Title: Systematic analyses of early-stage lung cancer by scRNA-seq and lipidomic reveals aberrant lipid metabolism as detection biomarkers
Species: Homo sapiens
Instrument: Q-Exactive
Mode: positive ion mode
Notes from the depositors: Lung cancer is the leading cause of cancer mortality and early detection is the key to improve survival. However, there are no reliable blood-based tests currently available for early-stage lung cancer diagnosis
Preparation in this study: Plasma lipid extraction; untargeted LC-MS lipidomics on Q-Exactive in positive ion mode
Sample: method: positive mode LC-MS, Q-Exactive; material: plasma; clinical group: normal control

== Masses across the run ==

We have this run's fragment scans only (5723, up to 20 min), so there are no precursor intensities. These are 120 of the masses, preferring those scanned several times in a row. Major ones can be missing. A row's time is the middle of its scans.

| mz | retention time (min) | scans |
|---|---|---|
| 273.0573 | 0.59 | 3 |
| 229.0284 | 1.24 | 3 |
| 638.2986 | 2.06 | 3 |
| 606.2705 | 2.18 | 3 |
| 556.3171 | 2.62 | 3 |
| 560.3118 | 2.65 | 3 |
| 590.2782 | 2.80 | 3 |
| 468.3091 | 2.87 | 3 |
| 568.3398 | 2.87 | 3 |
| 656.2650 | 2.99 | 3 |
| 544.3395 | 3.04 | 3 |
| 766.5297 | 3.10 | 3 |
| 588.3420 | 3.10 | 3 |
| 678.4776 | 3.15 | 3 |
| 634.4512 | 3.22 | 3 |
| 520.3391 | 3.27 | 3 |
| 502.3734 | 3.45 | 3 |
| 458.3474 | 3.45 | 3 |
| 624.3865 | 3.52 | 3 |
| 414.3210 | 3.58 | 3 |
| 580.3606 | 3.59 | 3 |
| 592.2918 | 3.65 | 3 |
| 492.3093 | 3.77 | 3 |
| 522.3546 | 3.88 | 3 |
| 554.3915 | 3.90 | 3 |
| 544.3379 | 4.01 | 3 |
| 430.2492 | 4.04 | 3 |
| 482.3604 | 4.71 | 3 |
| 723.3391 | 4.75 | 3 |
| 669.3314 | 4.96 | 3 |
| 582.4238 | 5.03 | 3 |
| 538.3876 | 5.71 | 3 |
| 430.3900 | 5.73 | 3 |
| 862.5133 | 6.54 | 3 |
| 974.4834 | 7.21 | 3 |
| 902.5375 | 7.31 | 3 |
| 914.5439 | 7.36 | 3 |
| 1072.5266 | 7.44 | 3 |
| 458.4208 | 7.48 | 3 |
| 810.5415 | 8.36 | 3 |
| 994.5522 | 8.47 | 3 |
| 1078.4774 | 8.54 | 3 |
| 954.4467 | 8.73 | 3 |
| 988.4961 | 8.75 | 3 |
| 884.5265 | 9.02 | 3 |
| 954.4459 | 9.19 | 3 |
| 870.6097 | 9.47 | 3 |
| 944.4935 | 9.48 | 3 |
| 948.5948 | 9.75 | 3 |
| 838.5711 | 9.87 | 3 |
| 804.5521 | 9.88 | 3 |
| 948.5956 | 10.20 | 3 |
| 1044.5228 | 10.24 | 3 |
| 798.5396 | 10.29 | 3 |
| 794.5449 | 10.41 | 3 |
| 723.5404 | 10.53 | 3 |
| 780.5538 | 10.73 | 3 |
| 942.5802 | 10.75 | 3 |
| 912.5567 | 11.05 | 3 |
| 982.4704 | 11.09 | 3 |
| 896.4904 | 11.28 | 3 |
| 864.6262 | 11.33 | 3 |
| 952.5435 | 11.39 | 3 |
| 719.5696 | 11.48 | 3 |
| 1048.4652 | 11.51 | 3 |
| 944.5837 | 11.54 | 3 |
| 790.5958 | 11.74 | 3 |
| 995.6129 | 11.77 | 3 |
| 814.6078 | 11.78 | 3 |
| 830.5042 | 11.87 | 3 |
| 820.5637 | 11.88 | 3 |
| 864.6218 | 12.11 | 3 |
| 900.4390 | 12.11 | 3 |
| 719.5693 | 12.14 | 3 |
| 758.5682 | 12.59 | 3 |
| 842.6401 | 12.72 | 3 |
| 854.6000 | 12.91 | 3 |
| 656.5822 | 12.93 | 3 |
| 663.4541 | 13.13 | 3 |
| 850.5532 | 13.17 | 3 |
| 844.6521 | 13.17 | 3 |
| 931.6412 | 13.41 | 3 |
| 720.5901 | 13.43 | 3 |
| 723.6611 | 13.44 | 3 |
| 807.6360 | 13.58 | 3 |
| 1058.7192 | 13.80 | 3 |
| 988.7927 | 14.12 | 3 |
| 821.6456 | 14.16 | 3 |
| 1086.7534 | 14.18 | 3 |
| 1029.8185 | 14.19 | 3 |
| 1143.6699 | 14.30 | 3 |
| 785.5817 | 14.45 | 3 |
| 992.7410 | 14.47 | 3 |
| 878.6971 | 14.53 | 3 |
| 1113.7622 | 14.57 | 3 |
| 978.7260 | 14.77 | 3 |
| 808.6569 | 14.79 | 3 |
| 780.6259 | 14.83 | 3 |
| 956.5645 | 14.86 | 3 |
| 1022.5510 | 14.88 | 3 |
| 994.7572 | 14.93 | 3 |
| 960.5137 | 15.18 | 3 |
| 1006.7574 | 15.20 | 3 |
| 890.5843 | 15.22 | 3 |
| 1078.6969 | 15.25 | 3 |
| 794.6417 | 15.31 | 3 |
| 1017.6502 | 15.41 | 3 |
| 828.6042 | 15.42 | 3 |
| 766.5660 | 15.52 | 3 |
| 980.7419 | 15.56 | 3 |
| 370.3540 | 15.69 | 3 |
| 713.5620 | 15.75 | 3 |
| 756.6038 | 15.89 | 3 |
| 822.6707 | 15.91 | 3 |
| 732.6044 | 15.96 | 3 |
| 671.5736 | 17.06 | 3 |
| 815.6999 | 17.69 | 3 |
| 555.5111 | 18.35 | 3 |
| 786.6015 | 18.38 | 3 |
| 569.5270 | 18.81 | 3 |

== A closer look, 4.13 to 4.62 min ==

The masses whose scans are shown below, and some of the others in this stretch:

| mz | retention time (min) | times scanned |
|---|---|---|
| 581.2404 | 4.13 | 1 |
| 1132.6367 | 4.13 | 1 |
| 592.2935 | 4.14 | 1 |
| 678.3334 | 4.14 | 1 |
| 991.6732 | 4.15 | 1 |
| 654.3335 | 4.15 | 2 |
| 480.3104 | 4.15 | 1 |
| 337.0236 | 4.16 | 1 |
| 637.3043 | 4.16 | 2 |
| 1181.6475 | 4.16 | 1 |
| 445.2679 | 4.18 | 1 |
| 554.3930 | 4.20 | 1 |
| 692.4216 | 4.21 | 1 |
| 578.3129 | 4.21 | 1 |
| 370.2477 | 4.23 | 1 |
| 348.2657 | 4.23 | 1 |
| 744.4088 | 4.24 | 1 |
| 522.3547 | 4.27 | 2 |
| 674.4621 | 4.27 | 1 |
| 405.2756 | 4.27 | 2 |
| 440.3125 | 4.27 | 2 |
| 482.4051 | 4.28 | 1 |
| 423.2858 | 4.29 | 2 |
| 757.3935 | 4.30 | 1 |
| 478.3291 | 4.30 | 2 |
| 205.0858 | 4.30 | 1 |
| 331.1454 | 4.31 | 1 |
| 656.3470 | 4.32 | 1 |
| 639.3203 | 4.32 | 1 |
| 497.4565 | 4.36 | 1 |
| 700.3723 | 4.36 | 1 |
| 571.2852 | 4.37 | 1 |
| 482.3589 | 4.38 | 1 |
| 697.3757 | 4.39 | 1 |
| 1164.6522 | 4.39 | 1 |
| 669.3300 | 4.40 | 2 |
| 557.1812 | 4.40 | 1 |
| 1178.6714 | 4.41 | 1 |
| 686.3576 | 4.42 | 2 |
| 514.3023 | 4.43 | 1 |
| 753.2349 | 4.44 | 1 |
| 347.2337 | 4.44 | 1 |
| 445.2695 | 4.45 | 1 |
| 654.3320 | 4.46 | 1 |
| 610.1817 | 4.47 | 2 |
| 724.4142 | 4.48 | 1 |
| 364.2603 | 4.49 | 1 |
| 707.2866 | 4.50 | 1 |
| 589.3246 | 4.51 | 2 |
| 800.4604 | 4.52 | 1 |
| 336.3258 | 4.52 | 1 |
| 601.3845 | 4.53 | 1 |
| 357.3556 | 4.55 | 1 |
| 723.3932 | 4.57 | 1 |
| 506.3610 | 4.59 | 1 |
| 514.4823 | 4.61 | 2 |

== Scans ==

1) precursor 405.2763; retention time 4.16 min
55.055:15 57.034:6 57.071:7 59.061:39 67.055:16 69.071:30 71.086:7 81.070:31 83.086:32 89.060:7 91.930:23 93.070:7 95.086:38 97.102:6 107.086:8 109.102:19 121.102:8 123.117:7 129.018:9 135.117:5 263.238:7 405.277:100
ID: Small ions: 135.117 C10H15+, 123.117 C9H15+, 121.102 C9H13+, 109.102 C8H13+, 107.086 C8H11+, 97.102 C7H13+, 95.086 C7H11+, 93.070 C7H9+, 89.060 C4H9O2+, 83.086 C6H11+, 81.070 C6H9+, 71.086 C5H11+, 69.071 C5H9+, 67.055 C5H7+, 59.061 C2H7N2+, 57.071 C4H9+, 57.034 C3H5O+, 55.055 C4H7+. Possible markers: 89.060 (polyethylene glycol unit). Formula candidates: C23H37N2O4+, score 0.16. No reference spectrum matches.

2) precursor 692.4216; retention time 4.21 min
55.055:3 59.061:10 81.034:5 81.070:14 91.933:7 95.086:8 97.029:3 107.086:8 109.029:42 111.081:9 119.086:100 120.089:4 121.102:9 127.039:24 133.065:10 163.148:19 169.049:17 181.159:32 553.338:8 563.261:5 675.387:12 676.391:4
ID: Ion formula probably C34H62NO13+. Confidence 0.55.
Annotated peaks: 181.159 C12H21O+ | 169.049 C8H9O4+ | 163.148 C12H19+ | 133.065 C9H9O+ | 127.039 C6H7O3+ | 121.102 C9H13+ | 119.086 C9H11+ | 111.081 C7H11O+ | 109.029 C6H5O2+ | 107.086 C8H11+ | 95.086 C7H11+ | 81.070 C6H9+ | 81.034 C5H5O+

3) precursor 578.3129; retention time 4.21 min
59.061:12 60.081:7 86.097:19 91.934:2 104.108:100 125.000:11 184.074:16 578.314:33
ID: Small ions: 104.108 C5H14NO+, 86.097 C5H12N+, 60.081 C3H10N+, 59.061 C2H7N2+. Possible markers: 104.108 (choline). No formula scored well. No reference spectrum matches.

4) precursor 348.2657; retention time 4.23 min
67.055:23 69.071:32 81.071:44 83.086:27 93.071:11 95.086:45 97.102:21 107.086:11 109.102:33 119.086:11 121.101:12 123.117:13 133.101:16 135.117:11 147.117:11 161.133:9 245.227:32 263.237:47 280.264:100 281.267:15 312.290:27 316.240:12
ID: Neutral losses: CH4O to 316.240, HCl to 312.290. Small ions: 161.133 C12H17+, 147.117 C11H15+, 135.117 C10H15+, 133.101 C10H13+, 123.117 C9H15+, 121.101 C9H13+, 119.086 C9H11+, 109.102 C8H13+, 107.086 C8H11+, 97.102 C7H13+, 95.086 C7H11+, 93.071 C7H9+, 83.086 C6H11+, 81.071 C6H9+, 69.071 C5H9+, 67.055 C5H7+. Formula candidates: C20H34N3O2+, score 0.09. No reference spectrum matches.

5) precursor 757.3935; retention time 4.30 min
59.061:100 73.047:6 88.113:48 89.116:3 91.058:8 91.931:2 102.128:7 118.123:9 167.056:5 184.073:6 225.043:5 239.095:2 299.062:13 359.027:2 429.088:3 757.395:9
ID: Small ions: 118.123 C6H16NO+, 102.128 C6H16N+, 88.113 C5H14N+, 59.061 C2H7N2+. No formula scored well. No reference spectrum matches.

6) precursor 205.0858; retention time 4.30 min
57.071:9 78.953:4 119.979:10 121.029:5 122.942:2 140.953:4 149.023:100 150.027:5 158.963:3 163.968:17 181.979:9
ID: Tentatively Monobutyl phthalate, CCCCOC(=O)c1ccccc1C(=O)O or a related isomer (C12H14O4, [M+H-H2O]+). Confidence 0.55. Class: Benzene and substituted derivatives.
Candidates for C12H14O4 [M+H-H2O]+, with the chance of each: 0.21 Monobutyl phthalate, CCCCOC(=O)c1ccccc1C(=O)O | 0.79 not listed
Annotated peaks: 149.023 C8H5O3+ | 121.029 C7H5O2+ | 57.071 C4H9+

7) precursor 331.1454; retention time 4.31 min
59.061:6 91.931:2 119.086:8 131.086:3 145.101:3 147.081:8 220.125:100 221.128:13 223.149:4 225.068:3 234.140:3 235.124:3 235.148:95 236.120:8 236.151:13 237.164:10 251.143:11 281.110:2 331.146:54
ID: Small ions: 119.086 C9H11+, 59.061 C2H7N2+. Formula candidates: C21H19N2O2+, score 0.14; C18H23N2O2S+, score 0.10. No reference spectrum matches.

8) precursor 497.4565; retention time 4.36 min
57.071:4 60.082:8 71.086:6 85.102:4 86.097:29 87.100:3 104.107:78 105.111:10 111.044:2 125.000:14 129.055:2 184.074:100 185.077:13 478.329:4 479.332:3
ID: Small ions: 104.107 C5H14NO+, 86.097 C5H12N+, 71.086 C5H11+, 60.082 C3H10N+. Possible markers: 104.107 (choline). No formula scored well. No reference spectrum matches.

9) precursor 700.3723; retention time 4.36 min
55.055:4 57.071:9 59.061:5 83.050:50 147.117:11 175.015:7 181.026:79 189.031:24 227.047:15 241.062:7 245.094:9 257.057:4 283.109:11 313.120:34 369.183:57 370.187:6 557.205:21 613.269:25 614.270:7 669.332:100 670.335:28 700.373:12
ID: Neutral losses: CH5N to 669.332. Small ions: 59.061 C2H7N2+, 57.071 C4H9+. No formula scored well. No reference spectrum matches.

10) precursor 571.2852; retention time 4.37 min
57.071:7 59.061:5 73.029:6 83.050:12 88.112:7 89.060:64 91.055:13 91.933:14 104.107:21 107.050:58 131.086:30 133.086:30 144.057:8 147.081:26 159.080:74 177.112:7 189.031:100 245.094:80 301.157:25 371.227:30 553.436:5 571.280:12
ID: Small ions: 131.086 C10H11+, 104.107 C5H14NO+, 91.055 C7H7+, 89.060 C4H9O2+, 88.112 C5H14N+, 83.050 C5H7O+, 73.029 C3H5O2+, 59.061 C2H7N2+, 57.071 C4H9+. Possible markers: 104.107 (choline), 89.060 (polyethylene glycol unit). No formula scored well. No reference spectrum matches.

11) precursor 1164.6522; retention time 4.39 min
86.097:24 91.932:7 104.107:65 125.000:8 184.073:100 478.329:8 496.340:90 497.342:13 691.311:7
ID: Small ions: 104.107 C5H14NO+, 86.097 C5H12N+. Possible markers: 104.107 (choline). No formula scored well. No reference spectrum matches.

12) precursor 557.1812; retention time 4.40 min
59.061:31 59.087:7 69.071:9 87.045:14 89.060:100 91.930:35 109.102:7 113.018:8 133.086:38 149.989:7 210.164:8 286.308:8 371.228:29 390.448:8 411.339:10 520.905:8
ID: Small ions: 109.102 C8H13+, 89.060 C4H9O2+, 87.045 C4H7O2+, 69.071 C5H9+, 59.087 C4H11+, 59.061 C2H7N2+. Possible markers: 89.060 (polyethylene glycol unit). No formula scored well. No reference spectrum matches.

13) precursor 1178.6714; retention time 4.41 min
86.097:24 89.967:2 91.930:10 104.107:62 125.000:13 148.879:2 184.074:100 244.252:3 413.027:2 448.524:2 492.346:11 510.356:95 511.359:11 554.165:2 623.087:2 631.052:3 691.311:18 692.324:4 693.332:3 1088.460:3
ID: Small ions: 104.107 C5H14NO+, 86.097 C5H12N+. Possible markers: 104.107 (choline). No formula scored well. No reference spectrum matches.

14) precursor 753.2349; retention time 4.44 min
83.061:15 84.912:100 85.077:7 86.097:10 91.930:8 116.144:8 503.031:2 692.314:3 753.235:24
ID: Small ions: 116.144 C7H18N+, 86.097 C5H12N+, 85.077 C4H9N2+, 83.061 C4H7N2+. No formula scored well. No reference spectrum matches.

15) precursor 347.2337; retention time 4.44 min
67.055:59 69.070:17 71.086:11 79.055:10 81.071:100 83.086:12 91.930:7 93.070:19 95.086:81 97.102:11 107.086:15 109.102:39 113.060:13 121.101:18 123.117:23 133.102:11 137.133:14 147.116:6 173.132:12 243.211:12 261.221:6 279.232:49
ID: C19H36ClO3+; most likely C19H35ClO3 as [M+H]+. No structure assigned. Another ion of the same compound would help confirm this. Confidence 0.75.
Annotated peaks: 279.232 C18H31O2+ | 261.221 C18H29O+ | 243.211 C18H27+ | 173.132 C13H17+ | 147.116 C11H15+ | 137.133 C10H17+ | 133.102 C10H13+ | 123.117 C9H15+ | 121.101 C9H13+ | 113.060 C6H9O2+ | 109.102 C8H13+ | 107.086 C8H11+ | 97.102 C7H13+ | 95.086 C7H11+ | 93.070 C7H9+ | 83.086 C6H11+ | 81.071 C6H9+ | 79.055 C6H7+ | 71.086 C5H11+ | 69.070 C5H9+ | 67.055 C5H7+

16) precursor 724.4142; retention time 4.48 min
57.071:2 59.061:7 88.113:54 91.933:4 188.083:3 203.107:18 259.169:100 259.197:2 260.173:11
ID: Small ions: 88.113 C5H14N+, 59.061 C2H7N2+. No formula scored well. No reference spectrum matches.

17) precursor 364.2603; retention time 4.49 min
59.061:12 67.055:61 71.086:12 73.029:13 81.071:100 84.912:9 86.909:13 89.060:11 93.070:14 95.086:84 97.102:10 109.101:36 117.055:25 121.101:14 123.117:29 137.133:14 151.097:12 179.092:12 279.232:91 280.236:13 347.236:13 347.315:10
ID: Comes out with scan 15, and the two masses fit one molecule, C19H35ClO3, as [M+H]+ there and [M+NH4]+ here. The ion is then C19H39ClNO3+.
Annotated peaks: 347.236 C19H36ClO3+ | 137.133 C10H17+ | 123.117 C9H15+ | 121.101 C9H13+ | 117.055 C5H9O3+ | 109.101 C8H13+ | 97.102 C7H13+ | 95.086 C7H11+ | 93.070 C7H9+ | 81.071 C6H9+ | 73.029 C3H5O2+ | 71.086 C5H11+ | 67.055 C5H7+

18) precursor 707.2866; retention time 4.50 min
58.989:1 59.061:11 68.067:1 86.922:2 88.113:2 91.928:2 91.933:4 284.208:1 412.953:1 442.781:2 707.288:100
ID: Ion formula probably C34H54KO9P2+. Another ion of the same compound would help confirm this.

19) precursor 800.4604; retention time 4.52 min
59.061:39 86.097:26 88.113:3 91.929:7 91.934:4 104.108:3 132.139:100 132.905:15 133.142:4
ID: Small ions: 132.139 C7H18NO+, 86.097 C5H12N+, 59.061 C2H7N2+. Possible markers: 86.097 (leucine or isoleucine immonium). No formula scored well. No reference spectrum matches.

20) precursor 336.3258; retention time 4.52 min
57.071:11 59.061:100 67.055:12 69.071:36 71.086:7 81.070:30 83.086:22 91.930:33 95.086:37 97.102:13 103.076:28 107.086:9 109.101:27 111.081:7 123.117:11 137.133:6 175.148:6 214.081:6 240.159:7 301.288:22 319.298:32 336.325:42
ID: Ion formula C22H42NO+; adduct and structure open. A better scan would help confirm this. Confidence 0.97.
Annotated peaks: 336.325 precursor | 301.288 C22H37+ | 175.148 C13H19+ | 137.133 C10H17+ | 123.117 C9H15+ | 111.081 C7H11O+ | 109.101 C8H13+ | 107.086 C8H11+ | 97.102 C7H13+ | 95.086 C7H11+ | 83.086 C6H11+ | 81.070 C6H9+ | 71.086 C5H11+ | 69.071 C5H9+ | 67.055 C5H7+ | 57.071 C4H9+

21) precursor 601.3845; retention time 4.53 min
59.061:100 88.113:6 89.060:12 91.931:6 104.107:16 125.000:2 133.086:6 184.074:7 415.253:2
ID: Small ions: 104.107 C5H14NO+, 89.060 C4H9O2+, 88.113 C5H14N+, 59.061 C2H7N2+. Possible markers: 104.107 (choline). Formula candidates: C34H53N2O7+, score 0.16. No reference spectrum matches.

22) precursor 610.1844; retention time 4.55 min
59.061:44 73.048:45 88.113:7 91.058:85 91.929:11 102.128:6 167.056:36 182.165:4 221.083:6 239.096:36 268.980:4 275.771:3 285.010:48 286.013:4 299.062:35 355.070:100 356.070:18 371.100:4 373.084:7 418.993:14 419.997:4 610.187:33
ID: Reads as siloxane background ion. Confidence 0.95.

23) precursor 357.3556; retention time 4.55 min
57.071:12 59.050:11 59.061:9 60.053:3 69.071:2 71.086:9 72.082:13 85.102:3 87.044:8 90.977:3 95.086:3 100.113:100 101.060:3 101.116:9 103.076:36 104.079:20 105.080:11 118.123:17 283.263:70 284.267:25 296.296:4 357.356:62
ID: Small ions: 118.123 C6H16NO+, 100.113 C6H14N+, 87.044 C4H7O2+, 72.082 C4H10N+, 71.086 C5H11+, 59.061 C2H7N2+, 59.050 C3H7O+, 57.071 C4H9+. No formula scored well. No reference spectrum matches.

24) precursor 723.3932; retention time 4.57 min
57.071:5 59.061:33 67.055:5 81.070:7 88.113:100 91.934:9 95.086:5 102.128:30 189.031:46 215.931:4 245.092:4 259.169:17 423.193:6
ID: Small ions: 102.128 C6H16N+, 88.113 C5H14N+, 81.070 C6H9+, 59.061 C2H7N2+, 57.071 C4H9+. No formula scored well. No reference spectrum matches.

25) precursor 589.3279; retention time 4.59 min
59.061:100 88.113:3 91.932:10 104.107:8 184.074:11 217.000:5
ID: Small ions: 104.107 C5H14NO+, 59.061 C2H7N2+. No formula scored well. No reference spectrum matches.

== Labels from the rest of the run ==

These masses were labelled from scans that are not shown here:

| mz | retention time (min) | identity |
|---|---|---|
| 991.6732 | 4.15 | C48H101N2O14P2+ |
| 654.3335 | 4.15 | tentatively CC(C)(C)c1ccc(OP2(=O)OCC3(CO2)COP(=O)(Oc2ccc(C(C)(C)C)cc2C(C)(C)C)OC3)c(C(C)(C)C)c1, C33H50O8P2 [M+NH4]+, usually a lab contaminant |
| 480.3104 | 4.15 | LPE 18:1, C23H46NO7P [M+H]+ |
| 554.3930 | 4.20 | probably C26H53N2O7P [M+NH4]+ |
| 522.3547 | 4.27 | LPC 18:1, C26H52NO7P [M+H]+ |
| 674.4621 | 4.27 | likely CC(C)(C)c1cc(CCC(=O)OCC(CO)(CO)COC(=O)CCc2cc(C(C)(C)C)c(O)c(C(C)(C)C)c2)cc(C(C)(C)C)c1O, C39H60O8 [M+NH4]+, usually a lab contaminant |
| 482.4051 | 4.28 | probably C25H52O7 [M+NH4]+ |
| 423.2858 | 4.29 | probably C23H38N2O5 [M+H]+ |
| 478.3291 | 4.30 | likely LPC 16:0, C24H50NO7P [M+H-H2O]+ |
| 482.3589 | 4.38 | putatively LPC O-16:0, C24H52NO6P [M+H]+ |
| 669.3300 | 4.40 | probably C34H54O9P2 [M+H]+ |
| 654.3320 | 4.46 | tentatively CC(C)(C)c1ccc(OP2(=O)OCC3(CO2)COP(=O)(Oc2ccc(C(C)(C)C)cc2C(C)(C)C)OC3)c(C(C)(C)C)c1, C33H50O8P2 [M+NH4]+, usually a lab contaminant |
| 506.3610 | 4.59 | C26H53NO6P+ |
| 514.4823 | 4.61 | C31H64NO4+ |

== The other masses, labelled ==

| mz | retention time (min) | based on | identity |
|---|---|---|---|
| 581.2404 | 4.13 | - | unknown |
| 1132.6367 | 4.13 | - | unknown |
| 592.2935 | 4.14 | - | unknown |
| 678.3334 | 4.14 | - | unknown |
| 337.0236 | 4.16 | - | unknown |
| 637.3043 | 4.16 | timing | probably [M+H]+ of the molecule that gives 654.3335 (C33H50O8P2), usually a lab contaminant |
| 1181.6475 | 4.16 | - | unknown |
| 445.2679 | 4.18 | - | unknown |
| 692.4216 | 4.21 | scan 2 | tentatively C34H62NO13+ |
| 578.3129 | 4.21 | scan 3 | unknown |
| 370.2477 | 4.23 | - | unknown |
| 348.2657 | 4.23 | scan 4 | unknown |
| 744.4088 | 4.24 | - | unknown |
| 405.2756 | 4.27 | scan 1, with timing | probably [M+H-H2O]+ of the molecule that gives 423.2858 (C23H38N2O5) |
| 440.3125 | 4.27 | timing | probably [M+NH4]+ of the molecule that gives 423.2858 (C23H38N2O5) |
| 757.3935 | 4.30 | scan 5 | unknown |
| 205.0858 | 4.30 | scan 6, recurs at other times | tentatively Monobutyl phthalate or an isomer, C12H14O4 [M+H-H2O]+, usually a lab contaminant (perhaps background, or a peak's tail) |
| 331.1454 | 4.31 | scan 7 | unknown |
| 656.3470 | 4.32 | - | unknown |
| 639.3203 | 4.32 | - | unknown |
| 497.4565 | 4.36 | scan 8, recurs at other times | unknown (perhaps background, or a peak's tail) |
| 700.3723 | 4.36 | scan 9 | unknown |
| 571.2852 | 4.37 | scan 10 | unknown |
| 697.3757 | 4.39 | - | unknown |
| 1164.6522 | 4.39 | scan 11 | unknown |
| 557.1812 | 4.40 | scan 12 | unknown |
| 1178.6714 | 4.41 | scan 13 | unknown |
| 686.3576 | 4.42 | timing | probably [M+NH4]+ of the molecule that gives 669.3300 (C34H54O9P2) |
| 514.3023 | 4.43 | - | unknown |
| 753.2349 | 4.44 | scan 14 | unknown |
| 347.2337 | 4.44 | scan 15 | probably C19H35ClO3 [M+H]+ |
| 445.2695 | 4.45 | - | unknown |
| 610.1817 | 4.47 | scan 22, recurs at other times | probably a siloxane background ion (perhaps background, or a peak's tail) |
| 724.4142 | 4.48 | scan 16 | unknown |
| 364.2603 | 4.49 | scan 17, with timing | probably [M+NH4]+ of the molecule that gives 347.2337 (C19H35ClO3) |
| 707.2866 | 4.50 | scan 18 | tentatively C34H54KO9P2+ |
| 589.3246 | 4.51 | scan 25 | unknown |
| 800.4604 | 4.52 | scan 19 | unknown |
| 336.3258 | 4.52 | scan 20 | probably C22H42NO+ |
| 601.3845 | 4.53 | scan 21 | unknown |
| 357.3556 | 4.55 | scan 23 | unknown |
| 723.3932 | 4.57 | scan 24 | unknown |

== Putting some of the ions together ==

- At 4.15 min, 2 masses probably come from one molecule, tentatively CC(C)(C)c1ccc(OP2(=O)OCC3(CO2)COP(=O)(Oc2ccc(C(C)(C)C)cc2C(C)(C)C)OC3)c(C(C)(C)C)c1 (C33H50O8P2), usually a lab contaminant: 654.3335 [M+NH4]+ and 637.3043 [M+H]+.
- At 4.29 min, 3 masses probably come from one molecule, C23H38N2O5: 423.2858 [M+H]+, 440.3125 [M+NH4]+ and 405.2756 [M+H-H2O]+.
- At 4.40 min, 2 masses probably come from one molecule, C34H54O9P2: 669.3300 [M+H]+ and 686.3576 [M+NH4]+.
- At 4.44 min, 2 masses probably come from one molecule, C19H35ClO3: 347.2337 [M+H]+ and 364.2603 [M+NH4]+.